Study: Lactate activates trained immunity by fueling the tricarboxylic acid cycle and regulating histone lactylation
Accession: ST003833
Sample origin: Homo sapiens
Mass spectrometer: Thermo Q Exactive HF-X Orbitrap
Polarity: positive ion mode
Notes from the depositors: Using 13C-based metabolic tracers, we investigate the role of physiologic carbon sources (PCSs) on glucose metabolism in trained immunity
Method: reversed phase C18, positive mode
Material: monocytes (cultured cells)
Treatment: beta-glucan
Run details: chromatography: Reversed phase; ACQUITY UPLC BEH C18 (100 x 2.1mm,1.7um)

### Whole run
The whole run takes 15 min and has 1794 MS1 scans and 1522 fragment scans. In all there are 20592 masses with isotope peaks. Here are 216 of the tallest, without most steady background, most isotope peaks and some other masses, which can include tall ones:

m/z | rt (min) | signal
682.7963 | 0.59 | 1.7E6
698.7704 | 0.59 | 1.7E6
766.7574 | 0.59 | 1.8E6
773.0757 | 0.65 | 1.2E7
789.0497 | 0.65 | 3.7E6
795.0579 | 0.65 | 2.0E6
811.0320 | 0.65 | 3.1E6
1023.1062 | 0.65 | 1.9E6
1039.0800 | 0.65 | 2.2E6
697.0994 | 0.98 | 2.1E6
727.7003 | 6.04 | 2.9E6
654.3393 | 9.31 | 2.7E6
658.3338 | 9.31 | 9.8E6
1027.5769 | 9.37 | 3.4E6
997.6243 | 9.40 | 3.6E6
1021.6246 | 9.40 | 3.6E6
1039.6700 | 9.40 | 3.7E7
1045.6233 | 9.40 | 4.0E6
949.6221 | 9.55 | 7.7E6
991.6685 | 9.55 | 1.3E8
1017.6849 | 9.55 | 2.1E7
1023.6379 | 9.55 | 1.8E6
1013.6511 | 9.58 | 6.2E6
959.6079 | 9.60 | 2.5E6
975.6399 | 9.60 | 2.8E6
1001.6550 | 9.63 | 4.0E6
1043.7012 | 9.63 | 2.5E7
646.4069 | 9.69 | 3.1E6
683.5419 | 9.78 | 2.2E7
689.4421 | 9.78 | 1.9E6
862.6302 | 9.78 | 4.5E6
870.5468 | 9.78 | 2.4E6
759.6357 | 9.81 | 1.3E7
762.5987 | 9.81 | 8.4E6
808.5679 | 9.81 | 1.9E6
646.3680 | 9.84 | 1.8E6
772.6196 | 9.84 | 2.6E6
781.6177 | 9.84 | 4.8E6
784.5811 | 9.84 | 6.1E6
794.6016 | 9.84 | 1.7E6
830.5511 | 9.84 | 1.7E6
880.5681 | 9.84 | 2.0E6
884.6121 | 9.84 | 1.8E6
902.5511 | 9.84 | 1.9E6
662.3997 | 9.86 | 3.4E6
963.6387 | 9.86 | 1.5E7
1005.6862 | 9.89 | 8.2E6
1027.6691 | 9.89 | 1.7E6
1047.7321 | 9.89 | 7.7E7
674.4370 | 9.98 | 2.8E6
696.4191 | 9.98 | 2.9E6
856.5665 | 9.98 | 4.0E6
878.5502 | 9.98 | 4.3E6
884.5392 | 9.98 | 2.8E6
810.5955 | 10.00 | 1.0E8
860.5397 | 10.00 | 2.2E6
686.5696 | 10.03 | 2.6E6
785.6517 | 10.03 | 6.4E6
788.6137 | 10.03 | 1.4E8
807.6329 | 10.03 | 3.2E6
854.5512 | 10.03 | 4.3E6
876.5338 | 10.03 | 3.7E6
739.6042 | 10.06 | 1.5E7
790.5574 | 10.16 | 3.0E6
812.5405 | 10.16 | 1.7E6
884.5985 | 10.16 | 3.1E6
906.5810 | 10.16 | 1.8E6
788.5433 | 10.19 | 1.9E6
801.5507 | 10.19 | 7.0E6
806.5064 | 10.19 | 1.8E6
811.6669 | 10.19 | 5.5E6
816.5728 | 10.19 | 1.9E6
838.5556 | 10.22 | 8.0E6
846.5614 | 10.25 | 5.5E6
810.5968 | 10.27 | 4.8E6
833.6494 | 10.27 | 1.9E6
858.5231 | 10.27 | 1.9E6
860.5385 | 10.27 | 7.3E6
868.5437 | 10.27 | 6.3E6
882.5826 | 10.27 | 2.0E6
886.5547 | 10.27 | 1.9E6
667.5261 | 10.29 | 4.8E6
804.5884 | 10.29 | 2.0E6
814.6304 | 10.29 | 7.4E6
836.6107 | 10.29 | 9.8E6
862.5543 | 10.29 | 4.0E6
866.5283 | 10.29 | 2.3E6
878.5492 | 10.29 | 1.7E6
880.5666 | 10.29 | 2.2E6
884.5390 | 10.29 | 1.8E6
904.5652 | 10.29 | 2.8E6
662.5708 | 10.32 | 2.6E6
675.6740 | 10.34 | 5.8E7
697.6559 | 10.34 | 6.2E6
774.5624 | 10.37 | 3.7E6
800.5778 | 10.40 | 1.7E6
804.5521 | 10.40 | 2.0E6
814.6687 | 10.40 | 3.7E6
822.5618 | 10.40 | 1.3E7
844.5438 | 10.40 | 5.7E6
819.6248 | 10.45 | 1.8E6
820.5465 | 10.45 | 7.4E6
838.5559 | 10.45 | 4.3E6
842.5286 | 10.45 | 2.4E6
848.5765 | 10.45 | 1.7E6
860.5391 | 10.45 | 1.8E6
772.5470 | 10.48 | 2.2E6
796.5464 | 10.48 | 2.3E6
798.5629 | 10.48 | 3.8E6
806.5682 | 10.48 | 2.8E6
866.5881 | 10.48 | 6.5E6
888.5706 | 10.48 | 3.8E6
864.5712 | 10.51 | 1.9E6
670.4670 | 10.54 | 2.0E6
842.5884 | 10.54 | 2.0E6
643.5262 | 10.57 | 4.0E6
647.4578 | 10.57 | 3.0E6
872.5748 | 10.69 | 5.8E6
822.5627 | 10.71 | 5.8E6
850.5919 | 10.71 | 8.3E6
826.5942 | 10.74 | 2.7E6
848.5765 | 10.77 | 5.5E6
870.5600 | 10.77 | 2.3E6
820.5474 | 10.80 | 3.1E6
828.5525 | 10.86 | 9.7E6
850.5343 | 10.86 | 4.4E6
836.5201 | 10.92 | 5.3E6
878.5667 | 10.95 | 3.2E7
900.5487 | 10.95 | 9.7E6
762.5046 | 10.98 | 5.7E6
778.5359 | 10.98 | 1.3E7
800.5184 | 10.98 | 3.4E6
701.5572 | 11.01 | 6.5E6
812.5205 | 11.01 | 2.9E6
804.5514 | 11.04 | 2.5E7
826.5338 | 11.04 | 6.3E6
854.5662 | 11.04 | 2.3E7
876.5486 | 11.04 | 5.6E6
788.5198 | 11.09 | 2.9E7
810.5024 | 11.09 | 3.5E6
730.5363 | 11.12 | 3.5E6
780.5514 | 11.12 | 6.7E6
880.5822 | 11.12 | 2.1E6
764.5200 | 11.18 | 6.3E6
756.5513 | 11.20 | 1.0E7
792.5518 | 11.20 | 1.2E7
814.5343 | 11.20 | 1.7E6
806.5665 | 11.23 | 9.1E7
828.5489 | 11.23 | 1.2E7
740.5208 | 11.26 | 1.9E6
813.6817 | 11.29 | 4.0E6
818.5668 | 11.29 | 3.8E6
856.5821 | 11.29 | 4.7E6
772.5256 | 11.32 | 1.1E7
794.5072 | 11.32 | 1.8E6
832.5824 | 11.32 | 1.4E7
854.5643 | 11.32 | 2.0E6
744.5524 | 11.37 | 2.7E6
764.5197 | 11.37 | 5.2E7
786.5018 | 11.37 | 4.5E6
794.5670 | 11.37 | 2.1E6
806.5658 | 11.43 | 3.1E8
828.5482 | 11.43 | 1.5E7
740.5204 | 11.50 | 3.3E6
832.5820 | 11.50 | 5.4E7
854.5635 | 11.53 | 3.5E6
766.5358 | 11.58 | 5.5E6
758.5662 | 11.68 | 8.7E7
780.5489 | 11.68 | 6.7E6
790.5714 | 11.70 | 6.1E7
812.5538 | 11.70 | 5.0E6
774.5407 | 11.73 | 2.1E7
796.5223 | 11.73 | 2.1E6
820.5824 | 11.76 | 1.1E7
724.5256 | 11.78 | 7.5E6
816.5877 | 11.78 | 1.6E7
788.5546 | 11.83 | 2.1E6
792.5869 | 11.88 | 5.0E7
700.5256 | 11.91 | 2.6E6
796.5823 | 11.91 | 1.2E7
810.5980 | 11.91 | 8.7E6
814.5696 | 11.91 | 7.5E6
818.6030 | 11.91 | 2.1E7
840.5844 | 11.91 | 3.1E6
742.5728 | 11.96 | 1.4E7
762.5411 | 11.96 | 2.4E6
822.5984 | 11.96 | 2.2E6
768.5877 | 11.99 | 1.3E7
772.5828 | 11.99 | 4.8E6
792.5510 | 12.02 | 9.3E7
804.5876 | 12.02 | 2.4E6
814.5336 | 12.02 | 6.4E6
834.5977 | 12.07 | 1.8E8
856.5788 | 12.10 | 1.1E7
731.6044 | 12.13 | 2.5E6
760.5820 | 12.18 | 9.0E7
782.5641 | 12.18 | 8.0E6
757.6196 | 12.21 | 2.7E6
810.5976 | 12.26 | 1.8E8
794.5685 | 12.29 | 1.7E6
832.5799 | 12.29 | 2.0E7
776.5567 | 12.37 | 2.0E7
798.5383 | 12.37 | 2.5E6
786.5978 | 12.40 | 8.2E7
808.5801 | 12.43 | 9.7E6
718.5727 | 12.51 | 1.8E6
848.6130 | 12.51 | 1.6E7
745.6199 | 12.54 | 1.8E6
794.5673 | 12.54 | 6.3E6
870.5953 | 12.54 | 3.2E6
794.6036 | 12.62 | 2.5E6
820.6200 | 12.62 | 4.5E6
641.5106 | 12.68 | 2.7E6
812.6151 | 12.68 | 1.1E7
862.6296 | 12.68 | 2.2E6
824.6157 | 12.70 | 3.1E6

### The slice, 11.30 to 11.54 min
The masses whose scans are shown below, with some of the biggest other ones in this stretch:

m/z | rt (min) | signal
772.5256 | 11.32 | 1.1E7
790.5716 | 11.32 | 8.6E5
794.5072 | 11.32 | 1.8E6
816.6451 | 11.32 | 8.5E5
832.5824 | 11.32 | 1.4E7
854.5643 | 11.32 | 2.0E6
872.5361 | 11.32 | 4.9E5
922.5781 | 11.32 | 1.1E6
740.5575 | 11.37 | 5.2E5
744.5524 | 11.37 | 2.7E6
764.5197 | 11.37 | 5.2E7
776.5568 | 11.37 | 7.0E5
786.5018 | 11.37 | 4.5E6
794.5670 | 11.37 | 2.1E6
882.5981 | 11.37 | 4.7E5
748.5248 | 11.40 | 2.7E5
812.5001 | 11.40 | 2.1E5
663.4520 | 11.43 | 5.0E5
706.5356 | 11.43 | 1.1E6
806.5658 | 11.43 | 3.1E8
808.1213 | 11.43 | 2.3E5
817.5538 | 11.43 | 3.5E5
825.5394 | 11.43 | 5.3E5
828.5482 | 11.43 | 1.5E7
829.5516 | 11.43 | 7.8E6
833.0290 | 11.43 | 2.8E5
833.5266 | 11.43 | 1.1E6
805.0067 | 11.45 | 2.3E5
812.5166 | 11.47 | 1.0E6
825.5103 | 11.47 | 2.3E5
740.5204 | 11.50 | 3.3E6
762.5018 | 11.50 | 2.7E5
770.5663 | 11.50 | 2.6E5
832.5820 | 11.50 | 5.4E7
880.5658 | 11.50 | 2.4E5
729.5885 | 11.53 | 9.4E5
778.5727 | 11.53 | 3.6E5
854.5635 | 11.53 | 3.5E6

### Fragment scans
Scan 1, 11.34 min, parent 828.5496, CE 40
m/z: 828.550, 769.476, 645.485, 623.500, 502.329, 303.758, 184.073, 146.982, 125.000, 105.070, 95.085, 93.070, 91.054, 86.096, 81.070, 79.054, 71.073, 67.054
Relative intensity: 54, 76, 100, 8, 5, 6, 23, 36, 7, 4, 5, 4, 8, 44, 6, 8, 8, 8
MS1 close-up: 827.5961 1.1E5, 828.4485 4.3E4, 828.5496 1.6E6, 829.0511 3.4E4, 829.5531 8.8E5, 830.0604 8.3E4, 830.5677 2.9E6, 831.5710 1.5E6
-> Peaks explained: 769.476 C43H71NaO8P+, 146.982 C2H5NaO4P+, 86.096 C5H12N+. Ion C46H80NNaO8P+, likely [M+Na]+ of C46H80NO8P; structure open. Class: Glycerophospholipids.

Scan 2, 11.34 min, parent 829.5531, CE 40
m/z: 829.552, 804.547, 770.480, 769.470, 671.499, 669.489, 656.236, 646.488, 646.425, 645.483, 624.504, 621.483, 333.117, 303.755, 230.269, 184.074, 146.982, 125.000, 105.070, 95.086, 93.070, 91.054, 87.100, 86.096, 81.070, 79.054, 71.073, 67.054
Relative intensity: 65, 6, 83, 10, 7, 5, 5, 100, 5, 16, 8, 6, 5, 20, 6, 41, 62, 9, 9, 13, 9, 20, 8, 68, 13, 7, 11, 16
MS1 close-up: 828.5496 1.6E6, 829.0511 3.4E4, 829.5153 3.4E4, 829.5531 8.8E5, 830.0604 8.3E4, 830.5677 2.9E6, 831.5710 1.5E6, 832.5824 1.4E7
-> Probably PC 38:6, C46H80NO8P, as [M+Na]+. What was isolated is the M+1 isotope of that ion.

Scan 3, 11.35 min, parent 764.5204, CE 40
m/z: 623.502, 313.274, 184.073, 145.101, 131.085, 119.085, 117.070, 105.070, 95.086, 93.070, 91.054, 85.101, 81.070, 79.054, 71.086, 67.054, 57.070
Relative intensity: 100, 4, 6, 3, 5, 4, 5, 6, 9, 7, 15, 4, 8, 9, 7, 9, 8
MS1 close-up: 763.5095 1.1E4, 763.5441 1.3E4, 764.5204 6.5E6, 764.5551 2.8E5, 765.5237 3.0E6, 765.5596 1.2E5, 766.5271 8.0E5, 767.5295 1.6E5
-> Assigned ions: 91.054 C7H7+, 79.054 C6H7+, 67.054 C5H7+. Ion formula C43H75NO8P+; adduct and structure open.

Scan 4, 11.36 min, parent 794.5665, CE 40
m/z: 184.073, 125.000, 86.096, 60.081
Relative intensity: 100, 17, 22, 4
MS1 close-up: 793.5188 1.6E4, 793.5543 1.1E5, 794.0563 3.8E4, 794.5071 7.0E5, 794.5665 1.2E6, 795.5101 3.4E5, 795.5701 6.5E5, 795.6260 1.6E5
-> Tentative composition C45H81NO8P+.

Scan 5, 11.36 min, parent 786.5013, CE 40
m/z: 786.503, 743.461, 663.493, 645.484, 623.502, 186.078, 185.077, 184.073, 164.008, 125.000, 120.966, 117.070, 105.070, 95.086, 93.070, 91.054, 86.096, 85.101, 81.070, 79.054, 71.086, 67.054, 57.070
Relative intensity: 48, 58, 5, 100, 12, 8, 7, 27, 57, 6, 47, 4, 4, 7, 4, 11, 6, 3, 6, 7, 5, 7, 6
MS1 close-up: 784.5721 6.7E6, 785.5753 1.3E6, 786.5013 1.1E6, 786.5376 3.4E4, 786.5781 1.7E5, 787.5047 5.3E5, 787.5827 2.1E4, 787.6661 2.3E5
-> Fragment formulas: 743.461 C41H69NaO8P+, 164.008 C2H8NNaO4P+. Ion formula C43H74NNaO8P+; adduct and structure open. Class: Glycerophospholipids.

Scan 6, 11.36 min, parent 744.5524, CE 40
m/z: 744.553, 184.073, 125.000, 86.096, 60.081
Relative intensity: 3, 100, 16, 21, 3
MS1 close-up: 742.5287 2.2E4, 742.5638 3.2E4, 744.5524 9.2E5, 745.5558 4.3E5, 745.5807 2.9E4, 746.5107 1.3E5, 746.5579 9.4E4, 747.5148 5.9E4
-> Ion formula C41H79NO8P+; adduct and structure open. Class: Glycerophospholipids.

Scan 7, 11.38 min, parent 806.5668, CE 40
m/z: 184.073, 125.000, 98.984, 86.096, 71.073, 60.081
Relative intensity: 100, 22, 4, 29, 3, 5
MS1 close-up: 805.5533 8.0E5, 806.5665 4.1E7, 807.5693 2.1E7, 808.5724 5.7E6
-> Elutes with scan 1, and the two masses fit one molecule, C46H80NO8P, as [M+Na]+ there and [M+H]+ here. Assigned product ions: 86.096 C5H12N+, 60.081 C3H10N+. PC 38:6, C46H80NO8P, [M+H]+; phosphatidylcholine by its class-specific fragments. Only the total of carbons and double bonds is known.

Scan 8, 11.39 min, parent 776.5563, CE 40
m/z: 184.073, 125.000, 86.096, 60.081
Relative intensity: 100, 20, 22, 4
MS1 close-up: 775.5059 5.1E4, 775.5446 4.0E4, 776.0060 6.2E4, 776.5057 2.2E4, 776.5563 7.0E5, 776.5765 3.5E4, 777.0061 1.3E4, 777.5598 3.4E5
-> Fragment formulas: 86.096 C5H12N+, 60.081 C3H10N+. Ion formula C45H79NO7P+; adduct and structure open. Class: Glycerophospholipids.

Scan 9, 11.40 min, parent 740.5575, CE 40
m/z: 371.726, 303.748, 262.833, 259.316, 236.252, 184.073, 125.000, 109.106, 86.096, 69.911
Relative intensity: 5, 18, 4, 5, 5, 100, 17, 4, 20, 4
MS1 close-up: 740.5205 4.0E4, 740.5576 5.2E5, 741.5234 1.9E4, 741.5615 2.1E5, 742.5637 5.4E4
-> ether phosphatidylcholine; PC O-34:4; C42H78NO7P; [M+H]+.

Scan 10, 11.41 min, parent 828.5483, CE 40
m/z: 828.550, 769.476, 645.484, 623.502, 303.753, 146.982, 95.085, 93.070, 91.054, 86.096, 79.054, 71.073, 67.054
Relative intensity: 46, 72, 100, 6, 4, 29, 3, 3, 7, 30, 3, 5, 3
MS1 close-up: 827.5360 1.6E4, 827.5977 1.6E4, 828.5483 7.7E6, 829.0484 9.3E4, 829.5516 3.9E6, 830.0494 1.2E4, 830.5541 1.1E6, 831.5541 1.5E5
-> Comes out with scan 7, and together they fit one molecule, C46H80NO8P, as [M+H]+ there and [M+Na]+ here. So this ion is probably C46H80NNaO8P+.

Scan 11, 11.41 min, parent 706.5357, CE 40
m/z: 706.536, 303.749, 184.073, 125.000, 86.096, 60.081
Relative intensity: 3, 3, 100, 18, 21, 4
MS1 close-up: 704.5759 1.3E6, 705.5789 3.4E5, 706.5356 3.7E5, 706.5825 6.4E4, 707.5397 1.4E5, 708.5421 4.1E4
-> Fragments are those of a phosphatidylcholine. Mass fits PC 30:0, C38H76NO8P, as [M+H]+.

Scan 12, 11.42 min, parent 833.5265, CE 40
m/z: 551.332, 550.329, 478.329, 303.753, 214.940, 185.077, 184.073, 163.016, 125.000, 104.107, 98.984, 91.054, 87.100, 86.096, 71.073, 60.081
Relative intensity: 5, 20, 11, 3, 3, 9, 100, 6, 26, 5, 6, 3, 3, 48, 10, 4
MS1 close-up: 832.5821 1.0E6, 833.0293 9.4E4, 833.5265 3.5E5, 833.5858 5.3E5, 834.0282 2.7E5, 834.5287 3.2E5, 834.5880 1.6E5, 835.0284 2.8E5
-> Reads as multiply charged ion. This ion alone may not settle the call. The spectrum may be mixed.

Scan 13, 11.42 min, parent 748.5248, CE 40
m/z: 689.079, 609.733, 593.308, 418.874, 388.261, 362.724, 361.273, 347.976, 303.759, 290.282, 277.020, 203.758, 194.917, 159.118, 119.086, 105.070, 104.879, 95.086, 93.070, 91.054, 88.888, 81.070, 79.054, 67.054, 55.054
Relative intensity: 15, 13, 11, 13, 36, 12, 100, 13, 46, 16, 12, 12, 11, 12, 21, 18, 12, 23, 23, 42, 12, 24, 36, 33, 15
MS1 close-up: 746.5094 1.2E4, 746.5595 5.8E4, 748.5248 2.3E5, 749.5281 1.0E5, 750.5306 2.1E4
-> Fragments: 388.261 C20H39NO4P+, 361.273 C23H37O3+, 91.054 C7H7+. Ion formula C43H75NO7P+; adduct and structure open. Class: Glycerophospholipids.

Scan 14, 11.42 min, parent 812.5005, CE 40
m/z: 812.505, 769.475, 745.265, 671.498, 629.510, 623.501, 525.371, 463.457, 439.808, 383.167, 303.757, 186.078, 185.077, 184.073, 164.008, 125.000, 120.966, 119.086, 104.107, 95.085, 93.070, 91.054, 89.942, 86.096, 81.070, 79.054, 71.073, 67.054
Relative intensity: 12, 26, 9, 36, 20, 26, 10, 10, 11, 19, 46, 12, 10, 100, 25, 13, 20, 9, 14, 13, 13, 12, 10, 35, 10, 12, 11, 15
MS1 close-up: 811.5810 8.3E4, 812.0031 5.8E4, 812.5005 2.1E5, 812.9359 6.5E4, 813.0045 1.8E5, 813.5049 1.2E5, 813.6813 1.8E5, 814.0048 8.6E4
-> Low-mass fragments fit 104.107 C5H14NO+, 95.085 C7H11+, 93.070 C7H9+, 86.096 C5H12N+, 67.054 C5H7+. The spectrum may be mixed.

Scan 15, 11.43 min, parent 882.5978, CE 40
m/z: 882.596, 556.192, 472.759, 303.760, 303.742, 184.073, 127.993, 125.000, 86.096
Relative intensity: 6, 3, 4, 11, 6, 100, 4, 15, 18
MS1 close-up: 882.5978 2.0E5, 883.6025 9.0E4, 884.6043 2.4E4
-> phosphatidylcholine; PC 44:10; C52H84NO8P; [M+H]+.

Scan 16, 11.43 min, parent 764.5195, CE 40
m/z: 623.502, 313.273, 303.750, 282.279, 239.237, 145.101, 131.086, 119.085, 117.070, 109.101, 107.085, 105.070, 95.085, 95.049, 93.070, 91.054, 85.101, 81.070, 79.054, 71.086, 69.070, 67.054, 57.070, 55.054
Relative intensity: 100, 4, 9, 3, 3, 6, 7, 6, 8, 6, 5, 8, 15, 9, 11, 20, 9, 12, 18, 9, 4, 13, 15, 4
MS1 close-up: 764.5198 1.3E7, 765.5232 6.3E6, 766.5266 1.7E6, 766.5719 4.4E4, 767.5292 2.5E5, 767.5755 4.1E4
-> Fragment formulas: 95.085 C7H11+, 91.054 C7H7+, 81.070 C6H9+, 79.054 C6H7+, 67.054 C5H7+, 57.070 C4H9+. Level 3: PE 38:6 | C43H74NO8P | [M+H]+. Sum composition; the individual chains are not resolved.

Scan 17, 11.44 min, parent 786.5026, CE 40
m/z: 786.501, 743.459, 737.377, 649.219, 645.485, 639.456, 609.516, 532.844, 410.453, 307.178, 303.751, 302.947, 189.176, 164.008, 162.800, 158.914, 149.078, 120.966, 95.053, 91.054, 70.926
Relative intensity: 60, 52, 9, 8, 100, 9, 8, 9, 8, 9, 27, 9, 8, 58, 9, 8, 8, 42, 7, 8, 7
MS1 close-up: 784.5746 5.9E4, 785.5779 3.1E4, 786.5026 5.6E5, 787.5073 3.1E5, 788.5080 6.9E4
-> Appears at about the same time as scan 16, and the two masses fit one molecule, C43H74NO8P, as [M+H]+ there and [M+Na]+ here. The ion is then C43H74NNaO8P+.

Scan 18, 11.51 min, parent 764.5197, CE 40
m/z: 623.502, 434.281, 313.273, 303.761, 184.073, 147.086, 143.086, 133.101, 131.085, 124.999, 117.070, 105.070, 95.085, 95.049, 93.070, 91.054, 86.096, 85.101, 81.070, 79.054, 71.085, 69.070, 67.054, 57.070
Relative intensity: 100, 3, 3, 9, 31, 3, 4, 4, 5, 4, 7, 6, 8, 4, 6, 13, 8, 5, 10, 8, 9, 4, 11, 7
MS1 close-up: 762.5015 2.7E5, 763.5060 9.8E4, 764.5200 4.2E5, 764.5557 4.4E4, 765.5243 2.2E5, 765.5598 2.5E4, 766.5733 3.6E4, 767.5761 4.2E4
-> Assigned ions: 91.054 C7H7+, 67.054 C5H7+. Ion formula C43H75NO8P+; adduct and structure open.

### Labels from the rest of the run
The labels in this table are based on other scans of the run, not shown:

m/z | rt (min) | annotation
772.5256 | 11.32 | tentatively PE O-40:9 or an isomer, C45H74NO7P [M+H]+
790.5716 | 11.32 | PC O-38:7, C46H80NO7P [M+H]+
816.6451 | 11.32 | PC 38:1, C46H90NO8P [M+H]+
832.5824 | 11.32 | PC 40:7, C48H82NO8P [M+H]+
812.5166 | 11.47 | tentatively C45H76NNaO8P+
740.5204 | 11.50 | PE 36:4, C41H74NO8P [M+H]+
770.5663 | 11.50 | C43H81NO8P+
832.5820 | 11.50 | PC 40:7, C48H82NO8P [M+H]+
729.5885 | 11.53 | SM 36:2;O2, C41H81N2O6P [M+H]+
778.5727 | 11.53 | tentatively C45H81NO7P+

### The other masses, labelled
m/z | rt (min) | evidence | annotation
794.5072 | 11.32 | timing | probably [M+Na]+ of the molecule that gives 772.5256 (tentatively PE O-40:9 or an isomer)
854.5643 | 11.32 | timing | probably [M+Na]+ of the molecule that gives 832.5824 (PC 40:7)
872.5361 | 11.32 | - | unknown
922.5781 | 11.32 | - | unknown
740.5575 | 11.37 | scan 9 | PC O-34:4, C42H78NO7P [M+H]+
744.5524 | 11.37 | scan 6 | C41H79NO8P+
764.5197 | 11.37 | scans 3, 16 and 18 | PE 38:6, C43H74NO8P [M+H]+, though it lies in a PEG-type series
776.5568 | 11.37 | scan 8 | C45H79NO7P+
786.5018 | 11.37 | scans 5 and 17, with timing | probably [M+Na]+ of the molecule that gives 764.5197 (PE 38:6), though it lies in a PEG-type series
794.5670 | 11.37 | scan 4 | tentatively C45H81NO8P+
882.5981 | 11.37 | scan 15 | PC 44:10, C52H84NO8P [M+H]+
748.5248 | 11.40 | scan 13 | C43H75NO7P+
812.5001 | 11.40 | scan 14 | unknown
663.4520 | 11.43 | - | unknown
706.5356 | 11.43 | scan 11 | PC 30:0, C38H76NO8P [M+H]+
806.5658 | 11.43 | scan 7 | PC 38:6, C46H80NO8P [M+H]+
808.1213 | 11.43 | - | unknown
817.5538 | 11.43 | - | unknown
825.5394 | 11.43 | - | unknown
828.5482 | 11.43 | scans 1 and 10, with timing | probably [M+Na]+ of the molecule that gives 806.5658 (PC 38:6)
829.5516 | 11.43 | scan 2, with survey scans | probably an isotope peak of 828.5482
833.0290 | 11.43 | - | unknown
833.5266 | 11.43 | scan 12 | probably a multiply charged ion
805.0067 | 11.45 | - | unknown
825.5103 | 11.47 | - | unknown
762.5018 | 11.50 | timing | probably [M+Na]+ of the molecule that gives 740.5204 (PE 36:4)
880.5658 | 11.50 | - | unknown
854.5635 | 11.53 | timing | probably [M+Na]+ of the molecule that gives 832.5820 (PC 40:7)

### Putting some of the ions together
- At 11.32 min, 2 masses probably come from one molecule, PC 40:7 (C48H82NO8P): 832.5824 [M+H]+ and 854.5643 [M+Na]+.
- At 11.32 min, 2 masses probably come from one molecule, tentatively PE O-40:9 or an isomer (C45H74NO7P): 772.5256 [M+H]+ and 794.5072 [M+Na]+.
- At 11.37 min, 2 masses probably come from one molecule, PE 38:6 (C43H74NO8P), though it lies in a PEG-type series: 764.5197 [M+H]+ and 786.5018 [M+Na]+.
- At 11.43 min, 2 masses probably come from one molecule, PC 38:6 (C46H80NO8P): 806.5658 [M+H]+ and 828.5482 [M+Na]+.
- At 11.50 min, 2 masses probably come from one molecule, PC 40:7 (C48H82NO8P): 832.5820 [M+H]+ and 854.5635 [M+Na]+.
- At 11.50 min, 2 masses probably come from one molecule, PE 36:4 (C41H74NO8P): 740.5204 [M+H]+ and 762.5018 [M+Na]+.